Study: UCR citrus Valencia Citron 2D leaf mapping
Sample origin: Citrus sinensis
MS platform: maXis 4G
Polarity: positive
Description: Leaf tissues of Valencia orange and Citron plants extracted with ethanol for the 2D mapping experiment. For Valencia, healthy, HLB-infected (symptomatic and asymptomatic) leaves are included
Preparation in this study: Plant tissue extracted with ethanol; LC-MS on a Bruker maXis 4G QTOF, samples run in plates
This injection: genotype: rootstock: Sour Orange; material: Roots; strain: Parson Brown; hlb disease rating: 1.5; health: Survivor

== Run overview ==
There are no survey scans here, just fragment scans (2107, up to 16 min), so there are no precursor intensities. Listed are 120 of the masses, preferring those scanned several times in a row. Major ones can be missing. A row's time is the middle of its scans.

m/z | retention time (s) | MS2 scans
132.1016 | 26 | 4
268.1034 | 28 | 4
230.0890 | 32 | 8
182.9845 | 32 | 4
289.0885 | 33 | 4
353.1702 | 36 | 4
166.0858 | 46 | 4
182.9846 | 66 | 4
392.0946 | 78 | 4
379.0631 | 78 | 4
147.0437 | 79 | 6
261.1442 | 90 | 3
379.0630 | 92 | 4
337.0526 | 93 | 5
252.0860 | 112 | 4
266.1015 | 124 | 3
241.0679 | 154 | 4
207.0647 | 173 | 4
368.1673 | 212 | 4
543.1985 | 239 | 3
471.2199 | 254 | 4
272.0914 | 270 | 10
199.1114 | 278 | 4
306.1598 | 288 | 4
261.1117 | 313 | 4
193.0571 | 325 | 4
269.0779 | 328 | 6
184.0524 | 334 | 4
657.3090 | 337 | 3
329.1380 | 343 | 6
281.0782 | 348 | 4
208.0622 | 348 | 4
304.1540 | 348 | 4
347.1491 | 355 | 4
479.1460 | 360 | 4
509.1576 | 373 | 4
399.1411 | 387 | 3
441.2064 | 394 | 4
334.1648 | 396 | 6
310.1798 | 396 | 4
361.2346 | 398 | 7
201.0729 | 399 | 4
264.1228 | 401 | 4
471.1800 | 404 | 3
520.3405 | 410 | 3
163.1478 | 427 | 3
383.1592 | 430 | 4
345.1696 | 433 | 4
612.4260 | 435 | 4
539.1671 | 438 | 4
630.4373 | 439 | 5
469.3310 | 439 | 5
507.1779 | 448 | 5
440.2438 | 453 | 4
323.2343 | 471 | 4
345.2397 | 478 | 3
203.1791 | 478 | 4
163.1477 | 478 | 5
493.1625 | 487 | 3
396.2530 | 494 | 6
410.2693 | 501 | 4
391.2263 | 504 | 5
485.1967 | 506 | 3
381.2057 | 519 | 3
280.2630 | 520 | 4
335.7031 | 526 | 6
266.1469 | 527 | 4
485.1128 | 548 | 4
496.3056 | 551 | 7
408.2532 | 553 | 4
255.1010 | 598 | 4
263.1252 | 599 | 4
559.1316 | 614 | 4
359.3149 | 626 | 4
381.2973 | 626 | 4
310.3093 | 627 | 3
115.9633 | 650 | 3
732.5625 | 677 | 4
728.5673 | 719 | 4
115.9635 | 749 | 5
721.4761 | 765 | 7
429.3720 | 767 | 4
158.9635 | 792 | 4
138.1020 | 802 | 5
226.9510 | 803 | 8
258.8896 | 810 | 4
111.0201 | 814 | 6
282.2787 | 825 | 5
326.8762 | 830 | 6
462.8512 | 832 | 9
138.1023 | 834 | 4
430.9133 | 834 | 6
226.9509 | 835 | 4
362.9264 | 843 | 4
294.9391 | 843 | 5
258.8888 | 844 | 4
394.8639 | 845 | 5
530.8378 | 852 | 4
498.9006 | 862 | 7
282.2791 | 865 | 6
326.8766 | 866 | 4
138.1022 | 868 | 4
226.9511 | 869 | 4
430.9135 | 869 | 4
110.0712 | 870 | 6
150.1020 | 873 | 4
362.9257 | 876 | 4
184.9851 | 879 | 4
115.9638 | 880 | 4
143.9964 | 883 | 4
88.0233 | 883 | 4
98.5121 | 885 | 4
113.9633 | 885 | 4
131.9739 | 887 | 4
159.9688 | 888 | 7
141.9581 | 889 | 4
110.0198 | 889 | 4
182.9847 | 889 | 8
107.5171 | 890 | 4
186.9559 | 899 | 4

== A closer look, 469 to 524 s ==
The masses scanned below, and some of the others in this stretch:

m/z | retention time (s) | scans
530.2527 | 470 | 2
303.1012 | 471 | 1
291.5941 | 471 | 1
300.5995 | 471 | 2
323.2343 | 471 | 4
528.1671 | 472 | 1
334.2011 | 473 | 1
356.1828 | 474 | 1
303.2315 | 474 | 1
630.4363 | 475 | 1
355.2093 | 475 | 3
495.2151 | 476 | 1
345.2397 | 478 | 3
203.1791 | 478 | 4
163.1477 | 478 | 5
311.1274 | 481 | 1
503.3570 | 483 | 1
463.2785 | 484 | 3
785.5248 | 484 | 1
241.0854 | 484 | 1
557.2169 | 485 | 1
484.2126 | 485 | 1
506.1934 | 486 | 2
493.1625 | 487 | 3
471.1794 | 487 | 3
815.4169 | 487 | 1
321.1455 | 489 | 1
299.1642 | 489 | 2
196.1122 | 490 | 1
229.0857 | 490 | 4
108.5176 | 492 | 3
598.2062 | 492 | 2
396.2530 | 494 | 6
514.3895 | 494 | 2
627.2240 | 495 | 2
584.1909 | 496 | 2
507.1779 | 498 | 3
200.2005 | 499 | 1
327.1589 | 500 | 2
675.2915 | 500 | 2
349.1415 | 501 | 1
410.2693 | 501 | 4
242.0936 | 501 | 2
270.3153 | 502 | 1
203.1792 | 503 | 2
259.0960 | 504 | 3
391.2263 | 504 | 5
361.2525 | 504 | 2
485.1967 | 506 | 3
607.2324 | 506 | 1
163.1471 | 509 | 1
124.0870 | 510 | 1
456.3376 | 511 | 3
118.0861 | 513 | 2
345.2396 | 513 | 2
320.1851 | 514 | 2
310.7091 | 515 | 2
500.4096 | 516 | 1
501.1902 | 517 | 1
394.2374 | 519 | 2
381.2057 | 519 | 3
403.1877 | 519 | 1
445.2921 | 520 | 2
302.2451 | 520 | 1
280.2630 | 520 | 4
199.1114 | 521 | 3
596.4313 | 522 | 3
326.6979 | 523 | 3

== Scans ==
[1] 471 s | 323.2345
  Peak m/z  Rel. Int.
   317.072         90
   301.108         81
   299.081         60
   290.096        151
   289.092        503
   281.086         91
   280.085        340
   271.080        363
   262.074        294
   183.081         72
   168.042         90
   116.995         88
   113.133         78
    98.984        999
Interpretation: Tentatively Bis(2-ethylhexyl) phosphate, CCCCC(CC)COP(=O)(O)OCC(CC)CCCC (C16H35O4P, [M+H]+). Much of the strong signal is not assigned to this ion.

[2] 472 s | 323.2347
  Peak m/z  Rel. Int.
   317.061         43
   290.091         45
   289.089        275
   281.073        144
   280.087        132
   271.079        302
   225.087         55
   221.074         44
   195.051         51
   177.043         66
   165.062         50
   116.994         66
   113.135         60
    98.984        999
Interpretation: Ion C16H36O4P+, likely [M+H]+ of C16H35O4P; structure open. Confidence 0.73. Class: Organic phosphoric acids and derivatives.
Peak formulas, by exact mass:
98.984 H4O4P+
Structure candidates for C16H35O4P [M+H]+, most likely first:
Bis(2-ethylhexyl) phosphate, CCCCC(CC)COP(=O)(O)OCC(CC)CCCC 25%
other 75%

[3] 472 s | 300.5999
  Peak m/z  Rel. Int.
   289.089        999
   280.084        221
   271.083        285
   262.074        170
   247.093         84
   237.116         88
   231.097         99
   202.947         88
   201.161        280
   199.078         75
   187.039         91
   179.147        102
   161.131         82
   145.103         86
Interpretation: Formula: undetermined. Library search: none.

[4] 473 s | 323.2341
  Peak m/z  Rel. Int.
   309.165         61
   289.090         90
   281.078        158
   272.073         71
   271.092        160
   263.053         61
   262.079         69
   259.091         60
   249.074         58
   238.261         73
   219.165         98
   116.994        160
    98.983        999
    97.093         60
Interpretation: Best ion formula, uncertain: C16H36O4P+. Confidence 0.87. Class: Organic phosphoric acids and derivatives.
Peak formulas, by exact mass:
98.983 H4O4P+
Structure candidates for C16H35O4P [M+H]+, most likely first:
Bis(2-ethylhexyl) phosphate, CCCCC(CC)COP(=O)(O)OCC(CC)CCCC 25%
other 75%

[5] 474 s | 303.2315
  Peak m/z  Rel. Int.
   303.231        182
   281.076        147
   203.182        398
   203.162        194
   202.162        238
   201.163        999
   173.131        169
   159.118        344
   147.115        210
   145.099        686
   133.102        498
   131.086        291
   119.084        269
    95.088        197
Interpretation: Ion formula C20H31O2+; adduct and structure open. This scan alone may not settle the call. Much of the strong signal is not assigned to this ion.

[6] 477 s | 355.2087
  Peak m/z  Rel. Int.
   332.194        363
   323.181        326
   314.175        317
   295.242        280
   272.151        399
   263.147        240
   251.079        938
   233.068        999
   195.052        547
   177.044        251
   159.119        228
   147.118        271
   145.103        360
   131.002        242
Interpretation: Losses from the precursor: CH4O to 323.181. Small ions: 147.118 C11H15+. Formula: undetermined. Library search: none.

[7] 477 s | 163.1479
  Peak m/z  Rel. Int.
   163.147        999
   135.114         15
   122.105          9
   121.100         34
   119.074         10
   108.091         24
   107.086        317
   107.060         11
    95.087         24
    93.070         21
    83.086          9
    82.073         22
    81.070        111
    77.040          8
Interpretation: Ion formula C12H19+; adduct and structure open. Confidence 1.00.
Peak formulas, by exact mass:
163.147 precursor
121.100 C9H13+
107.086 C8H11+
93.070 C7H9+
81.070 C6H9+

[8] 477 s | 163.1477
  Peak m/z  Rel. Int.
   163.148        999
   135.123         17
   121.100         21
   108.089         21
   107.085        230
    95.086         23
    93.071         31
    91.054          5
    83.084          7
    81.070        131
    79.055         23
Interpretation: Ion formula C12H19+; adduct and structure open. Confidence 1.00.
Peak formulas, by exact mass:
163.148 precursor
121.100 C9H13+
107.085 C8H11+
95.086 C7H11+
93.071 C7H9+
81.070 C6H9+
79.055 C6H7+

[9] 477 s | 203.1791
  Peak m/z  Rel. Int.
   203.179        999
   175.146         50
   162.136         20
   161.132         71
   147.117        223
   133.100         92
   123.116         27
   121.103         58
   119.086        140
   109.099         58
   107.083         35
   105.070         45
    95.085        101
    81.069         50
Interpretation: Ion formula C15H23+; adduct and structure open. Confidence 1.00.
Peak formulas, by exact mass:
203.179 precursor
161.132 C12H17+
147.117 C11H15+
133.100 C10H13+
123.116 C9H15+
119.086 C9H11+
105.070 C8H9+
95.085 C7H11+
81.069 C6H9+

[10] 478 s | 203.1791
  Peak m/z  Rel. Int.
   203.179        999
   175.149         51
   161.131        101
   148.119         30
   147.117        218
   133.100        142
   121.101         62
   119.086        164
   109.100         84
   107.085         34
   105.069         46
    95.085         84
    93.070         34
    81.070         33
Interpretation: Ion formula C15H23+; adduct and structure open. Confidence 1.00.
Peak formulas, by exact mass:
203.179 precursor
175.149 C13H19+
161.131 C12H17+
147.117 C11H15+
133.100 C10H13+
121.101 C9H13+
119.086 C9H11+
109.100 C8H13+
107.085 C8H11+
105.069 C8H9+
95.085 C7H11+
93.070 C7H9+
81.070 C6H9+

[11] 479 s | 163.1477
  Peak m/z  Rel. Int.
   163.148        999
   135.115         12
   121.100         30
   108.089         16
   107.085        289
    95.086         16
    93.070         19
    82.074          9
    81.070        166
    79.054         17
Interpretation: Ion formula C12H19+; adduct and structure open. Confidence 1.00.
Peak formulas, by exact mass:
163.148 precursor
135.115 C10H15+
121.100 C9H13+
107.085 C8H11+
95.086 C7H11+
93.070 C7H9+
81.070 C6H9+
79.054 C6H7+

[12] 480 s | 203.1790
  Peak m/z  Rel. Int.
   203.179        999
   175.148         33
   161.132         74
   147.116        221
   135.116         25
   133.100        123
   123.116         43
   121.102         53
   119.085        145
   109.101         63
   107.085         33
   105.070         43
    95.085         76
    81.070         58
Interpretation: Ion formula C15H23+; adduct and structure open. Confidence 1.00.
Peak formulas, by exact mass:
203.179 precursor
175.148 C13H19+
161.132 C12H17+
147.116 C11H15+
135.116 C10H15+
133.100 C10H13+
123.116 C9H15+
121.102 C9H13+
119.085 C9H11+
109.101 C8H13+
107.085 C8H11+
105.070 C8H9+
95.085 C7H11+
81.070 C6H9+

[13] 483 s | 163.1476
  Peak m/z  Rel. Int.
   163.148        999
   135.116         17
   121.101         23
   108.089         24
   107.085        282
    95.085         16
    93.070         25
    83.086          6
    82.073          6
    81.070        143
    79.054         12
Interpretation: Ion formula C12H19+; adduct and structure open. Confidence 1.00.
Peak formulas, by exact mass:
163.148 precursor
135.116 C10H15+
121.101 C9H13+
107.085 C8H11+
95.085 C7H11+
93.070 C7H9+
81.070 C6H9+
79.054 C6H7+

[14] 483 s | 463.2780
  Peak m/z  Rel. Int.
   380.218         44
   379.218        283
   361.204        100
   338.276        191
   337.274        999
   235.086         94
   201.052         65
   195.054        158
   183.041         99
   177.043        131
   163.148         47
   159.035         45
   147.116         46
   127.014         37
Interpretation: Ion C23H44O7P+, likely [M+H]+ of C23H43O7P; structure open. This scan alone may not settle the call. Confidence 0.86.
Peak formulas, by exact mass:
337.274 C21H37O3+
201.052 C5H14O6P+
183.041 C5H12O5P+
163.148 C12H19+
147.116 C11H15+
Structure candidates for C23H43O7P [M+H]+, most likely first:
CCCCCC=CCC=CCCCCCCCC(=O)OCC(O)COP(=O)(O)OCC 40%
CCCCCC=CCC=CCCCCCCCC(=O)OCC(O)COP(=O)(OC)OC (in silico) 3%
CCCCCC=CCC=CCCCCCCCC(=O)OC(CO)COP(=O)(O)OCC (in silico) 3%
other 54%

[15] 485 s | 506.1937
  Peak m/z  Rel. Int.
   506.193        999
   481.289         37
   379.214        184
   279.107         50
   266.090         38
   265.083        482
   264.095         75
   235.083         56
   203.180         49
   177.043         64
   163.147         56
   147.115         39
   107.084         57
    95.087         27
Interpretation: Best ion formula, uncertain: C30H29NNaO5+. This ion alone may not settle the call. Confidence 0.74.
Peak formulas, by exact mass:
506.193 precursor
265.083 C15H14NaO3+
163.147 C12H19+
95.087 C7H11+

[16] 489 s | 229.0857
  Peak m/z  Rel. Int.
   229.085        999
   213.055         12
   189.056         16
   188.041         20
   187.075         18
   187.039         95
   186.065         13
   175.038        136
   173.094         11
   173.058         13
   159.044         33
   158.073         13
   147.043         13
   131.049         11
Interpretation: Ion formula C14H13O3+; adduct and structure open. Confidence 1.00.
Peak formulas, by exact mass:
229.085 precursor
213.055 C13H9O3+
189.056 C11H9O3+
187.075 C12H11O2+
187.039 C11H7O3+
175.038 C10H7O3+
173.058 C11H9O2+
159.044 C10H7O2+
147.043 C9H7O2+
131.049 C9H7O+

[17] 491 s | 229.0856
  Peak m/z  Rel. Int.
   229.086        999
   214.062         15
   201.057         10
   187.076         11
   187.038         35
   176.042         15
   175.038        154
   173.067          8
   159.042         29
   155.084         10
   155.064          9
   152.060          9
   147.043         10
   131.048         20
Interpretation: Ion formula C14H13O3+; adduct and structure open. Confidence 1.00.
Peak formulas, by exact mass:
229.086 precursor
187.076 C12H11O2+
187.038 C11H7O3+
175.038 C10H7O3+
155.084 C12H11+
147.043 C9H7O2+
131.048 C9H7O+

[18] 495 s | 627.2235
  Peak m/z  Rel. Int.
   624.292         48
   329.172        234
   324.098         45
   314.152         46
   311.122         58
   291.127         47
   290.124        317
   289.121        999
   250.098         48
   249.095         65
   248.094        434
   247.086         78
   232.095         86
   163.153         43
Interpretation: Ranked ion formulas (unconfirmed): C24H39N2O17+ 0.11. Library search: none.

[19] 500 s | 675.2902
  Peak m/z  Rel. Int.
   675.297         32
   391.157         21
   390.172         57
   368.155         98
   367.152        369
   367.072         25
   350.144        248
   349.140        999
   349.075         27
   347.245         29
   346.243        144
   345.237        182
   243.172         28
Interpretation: Best ion formula, uncertain: C40H44NaO8+. Confidence 0.64.
Peak formulas, by exact mass:
675.297 precursor
345.237 C20H34NaO3+

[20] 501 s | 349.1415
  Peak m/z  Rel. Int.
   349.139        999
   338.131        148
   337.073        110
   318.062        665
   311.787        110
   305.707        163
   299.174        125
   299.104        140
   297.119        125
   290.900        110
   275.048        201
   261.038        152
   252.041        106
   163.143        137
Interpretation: Best ion formula, uncertain: C20H22NaO4+. This ion alone may not settle the call. Much of the strong signal is not assigned to this ion.

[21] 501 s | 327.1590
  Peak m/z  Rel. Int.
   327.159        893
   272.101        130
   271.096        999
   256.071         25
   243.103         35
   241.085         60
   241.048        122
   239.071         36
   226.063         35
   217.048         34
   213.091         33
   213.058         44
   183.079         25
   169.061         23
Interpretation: Ion formula C20H23O4+; adduct and structure open. Confidence 1.00.
Peak formulas, by exact mass:
327.159 precursor
271.096 C16H15O4+
241.085 C15H13O3+
241.048 C14H9O4+

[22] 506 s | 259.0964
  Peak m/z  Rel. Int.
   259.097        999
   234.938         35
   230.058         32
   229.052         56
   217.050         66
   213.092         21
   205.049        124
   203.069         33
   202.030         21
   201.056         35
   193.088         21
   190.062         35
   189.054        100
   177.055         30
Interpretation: Ion formula C15H15O4+; adduct and structure open. Possibly formed in the source. Confidence 1.00.
Peak formulas, by exact mass:
259.097 precursor
217.050 C12H9O4+
213.092 C14H13O2+
205.049 C11H9O4+
203.069 C12H11O3+
201.056 C12H9O3+
189.054 C11H9O3+
177.055 C10H9O3+

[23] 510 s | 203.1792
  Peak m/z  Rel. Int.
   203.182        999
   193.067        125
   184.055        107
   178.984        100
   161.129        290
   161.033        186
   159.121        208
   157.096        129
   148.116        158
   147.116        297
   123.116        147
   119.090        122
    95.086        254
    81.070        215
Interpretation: Losses from the precursor: C4H8 to 147.116. Small ions: 95.086 C7H11+, 81.070 C6H9+. Formula: undetermined. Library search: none.

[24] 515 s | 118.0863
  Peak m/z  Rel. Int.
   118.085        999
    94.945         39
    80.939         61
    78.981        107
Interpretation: Ion formula C5H12NO2+; adduct and structure open.

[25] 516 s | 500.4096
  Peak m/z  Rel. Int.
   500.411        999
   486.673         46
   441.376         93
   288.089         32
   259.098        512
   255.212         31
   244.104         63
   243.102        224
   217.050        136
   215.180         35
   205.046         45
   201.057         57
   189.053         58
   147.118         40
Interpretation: Ranked ion formulas (unconfirmed): C32H54NO3+ 0.72. Assuming C32H54NO3+: assigned ions: 441.376 C30H49O2+, 255.212 C19H27+, 243.102 C15H15O3+, 215.180 C16H23+, 189.053 C11H9O3+, 147.118 C11H15+. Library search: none.

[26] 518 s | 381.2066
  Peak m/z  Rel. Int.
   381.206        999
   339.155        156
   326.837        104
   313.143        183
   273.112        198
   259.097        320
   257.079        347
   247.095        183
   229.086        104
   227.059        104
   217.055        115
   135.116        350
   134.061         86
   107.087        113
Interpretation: Best ion formula, uncertain: C24H29O4+. This scan alone may not settle the call.

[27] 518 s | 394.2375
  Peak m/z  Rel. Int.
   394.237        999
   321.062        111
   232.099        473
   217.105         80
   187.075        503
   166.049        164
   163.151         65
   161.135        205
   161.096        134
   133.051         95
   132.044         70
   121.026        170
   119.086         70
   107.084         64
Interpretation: Best ion formula, uncertain: C25H32NO3+. Confidence 0.58.
Peak formulas, by exact mass:
394.237 precursor
232.099 C13H14NO3+
187.075 C12H11O2+
166.049 C8H8NO3+
161.096 C11H13O+
132.044 C8H6NO+
119.086 C9H11+
107.084 C8H11+

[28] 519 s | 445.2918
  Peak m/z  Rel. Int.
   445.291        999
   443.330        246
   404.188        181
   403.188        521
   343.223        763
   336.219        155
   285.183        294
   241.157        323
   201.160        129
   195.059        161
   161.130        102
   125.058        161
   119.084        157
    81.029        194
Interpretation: Ion C25H42NaO5+, likely [M+Na]+ of C25H42O5; structure open. This scan alone may not settle the call. Confidence 0.88.
Peak formulas, by exact mass:
445.291 precursor
343.223 C20H32NaO3+
285.183 C17H26NaO2+

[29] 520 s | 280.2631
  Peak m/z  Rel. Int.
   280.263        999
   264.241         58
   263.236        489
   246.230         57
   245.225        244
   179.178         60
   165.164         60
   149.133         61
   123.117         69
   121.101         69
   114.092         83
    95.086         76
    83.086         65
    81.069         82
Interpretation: A weak lead: FA 18:2 amide, C18H33NO, [M+H]+. Confidence 0.57.
Peak formulas, by exact mass:
280.263 precursor
263.236 C18H31O+
245.225 C18H29+
179.178 C13H23+
165.164 C12H21+
149.133 C11H17+
123.117 C9H15+
121.101 C9H13+
114.092 C6H12NO+
95.086 C7H11+
83.086 C6H11+
81.069 C6H9+

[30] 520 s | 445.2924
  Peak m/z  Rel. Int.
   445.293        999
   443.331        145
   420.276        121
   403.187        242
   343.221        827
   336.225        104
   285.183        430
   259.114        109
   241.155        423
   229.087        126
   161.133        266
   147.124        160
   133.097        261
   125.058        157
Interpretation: Ion C25H42NaO5+, likely [M+Na]+ of C25H42O5; structure open. This scan alone may not settle the call. Confidence 0.88.
Peak formulas, by exact mass:
445.293 precursor
343.221 C20H32NaO3+
285.183 C17H26NaO2+
241.155 C15H22NaO+
161.133 C12H17+

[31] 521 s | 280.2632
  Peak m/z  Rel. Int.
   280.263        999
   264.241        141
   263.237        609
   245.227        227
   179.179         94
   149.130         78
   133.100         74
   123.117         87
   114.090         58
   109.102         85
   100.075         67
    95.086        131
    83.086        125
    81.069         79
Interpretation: A weak lead: FA 18:2 amide, C18H33NO, [M+H]+. Confidence 0.57.
Peak formulas, by exact mass:
280.263 precursor
263.237 C18H31O+
245.227 C18H29+
179.179 C13H23+
133.100 C10H13+
123.117 C9H15+
114.090 C6H12NO+
109.102 C8H13+
100.075 C5H10NO+
95.086 C7H11+
83.086 C6H11+
81.069 C6H9+

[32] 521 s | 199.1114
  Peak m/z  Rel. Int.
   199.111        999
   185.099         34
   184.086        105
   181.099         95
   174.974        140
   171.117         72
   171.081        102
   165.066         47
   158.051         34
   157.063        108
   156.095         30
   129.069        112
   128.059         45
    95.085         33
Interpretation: Best ion formula, uncertain: C14H15O+.

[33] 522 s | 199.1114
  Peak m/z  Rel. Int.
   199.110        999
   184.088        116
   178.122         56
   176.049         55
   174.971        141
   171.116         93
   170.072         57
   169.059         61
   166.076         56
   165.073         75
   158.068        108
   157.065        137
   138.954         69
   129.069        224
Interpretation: Best ion formula, uncertain: C14H15O+.

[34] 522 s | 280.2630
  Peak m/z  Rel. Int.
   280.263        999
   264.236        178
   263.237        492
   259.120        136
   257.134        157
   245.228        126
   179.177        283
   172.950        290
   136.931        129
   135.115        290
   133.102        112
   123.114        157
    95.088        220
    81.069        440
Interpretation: Best ion formula, uncertain: C18H34NO+.

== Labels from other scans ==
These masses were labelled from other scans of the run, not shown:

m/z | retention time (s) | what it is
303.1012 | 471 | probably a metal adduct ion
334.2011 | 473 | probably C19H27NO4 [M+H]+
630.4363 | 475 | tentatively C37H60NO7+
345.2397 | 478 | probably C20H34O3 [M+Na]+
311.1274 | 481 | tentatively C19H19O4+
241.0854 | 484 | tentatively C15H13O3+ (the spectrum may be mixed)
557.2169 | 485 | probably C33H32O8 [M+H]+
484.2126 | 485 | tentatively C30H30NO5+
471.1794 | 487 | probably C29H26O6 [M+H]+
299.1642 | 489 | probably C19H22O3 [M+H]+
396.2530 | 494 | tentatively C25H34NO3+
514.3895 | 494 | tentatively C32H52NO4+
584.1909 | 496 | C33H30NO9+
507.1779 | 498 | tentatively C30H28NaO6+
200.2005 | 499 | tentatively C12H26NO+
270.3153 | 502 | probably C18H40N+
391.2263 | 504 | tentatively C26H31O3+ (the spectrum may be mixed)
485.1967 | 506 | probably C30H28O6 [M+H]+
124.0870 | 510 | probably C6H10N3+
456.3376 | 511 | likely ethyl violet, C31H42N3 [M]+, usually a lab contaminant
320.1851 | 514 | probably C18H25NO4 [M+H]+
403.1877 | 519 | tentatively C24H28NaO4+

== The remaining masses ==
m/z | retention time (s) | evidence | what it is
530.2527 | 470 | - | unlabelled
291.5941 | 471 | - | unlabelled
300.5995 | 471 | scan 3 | unlabelled
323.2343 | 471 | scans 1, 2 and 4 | tentatively Bis(2-ethylhexyl) phosphate, C16H35O4P [M+H]+ (the spectrum may be mixed), usually a lab contaminant
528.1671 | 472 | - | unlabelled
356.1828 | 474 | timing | probably [M+Na]+ of the molecule that gives 334.2011 (C19H27NO4)
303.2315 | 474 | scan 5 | probably C20H31O2+ (the spectrum may be mixed)
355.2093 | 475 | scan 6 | unlabelled
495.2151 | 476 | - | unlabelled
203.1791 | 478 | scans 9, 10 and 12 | C15H23+
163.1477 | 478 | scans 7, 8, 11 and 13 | C12H19+
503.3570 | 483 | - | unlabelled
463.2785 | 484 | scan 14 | probably C23H43O7P [M+H]+
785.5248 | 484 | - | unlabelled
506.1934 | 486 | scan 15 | tentatively C30H29NNaO5+
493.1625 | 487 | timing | probably [M+Na]+ of the molecule that gives 471.1794 (C29H26O6)
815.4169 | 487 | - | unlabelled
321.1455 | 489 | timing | probably [M+Na]+ of the molecule that gives 299.1642 (C19H22O3)
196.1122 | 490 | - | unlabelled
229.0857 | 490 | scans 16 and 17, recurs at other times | C14H13O3+ (perhaps background, or a peak's tail)
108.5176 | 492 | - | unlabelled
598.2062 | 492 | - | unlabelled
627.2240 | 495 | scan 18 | unlabelled
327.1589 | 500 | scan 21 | C20H23O4+
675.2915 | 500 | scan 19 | tentatively C40H44NaO8+
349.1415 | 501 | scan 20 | tentatively C20H22NaO4+ (the spectrum may be mixed)
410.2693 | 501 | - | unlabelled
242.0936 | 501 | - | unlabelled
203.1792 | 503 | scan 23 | unlabelled
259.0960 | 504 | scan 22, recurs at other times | C15H15O4+ (perhaps background, or a peak's tail)
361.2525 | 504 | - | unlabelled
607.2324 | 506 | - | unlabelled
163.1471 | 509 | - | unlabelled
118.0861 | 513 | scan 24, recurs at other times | probably C5H12NO2+ (perhaps background, or a peak's tail)
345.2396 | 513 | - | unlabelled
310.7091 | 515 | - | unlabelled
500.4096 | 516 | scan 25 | unlabelled
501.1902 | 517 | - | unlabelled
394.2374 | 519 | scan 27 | tentatively C25H32NO3+
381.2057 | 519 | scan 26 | tentatively C24H29O4+
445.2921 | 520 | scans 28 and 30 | probably C25H42O5 [M+Na]+
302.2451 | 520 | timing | probably [M+Na]+ of the molecule that gives 280.2630 (tentatively FA 18:2 amide)
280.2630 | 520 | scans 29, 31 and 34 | tentatively FA 18:2 amide, C18H33NO [M+H]+
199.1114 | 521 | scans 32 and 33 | tentatively C14H15O+
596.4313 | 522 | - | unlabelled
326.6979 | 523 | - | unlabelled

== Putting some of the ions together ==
- At 473 s, 2 masses probably come from one molecule, C19H27NO4: 334.2011 [M+H]+ and 356.1828 [M+Na]+.
- At 487 s, 2 masses probably come from one molecule, C29H26O6: 471.1794 [M+H]+ and 493.1625 [M+Na]+.
- At 489 s, 2 masses probably come from one molecule, C19H22O3: 299.1642 [M+H]+ and 321.1455 [M+Na]+.
- At 520 s, 2 masses probably come from one molecule, tentatively FA 18:2 amide (C18H33NO): 280.2630 [M+H]+ and 302.2451 [M+Na]+.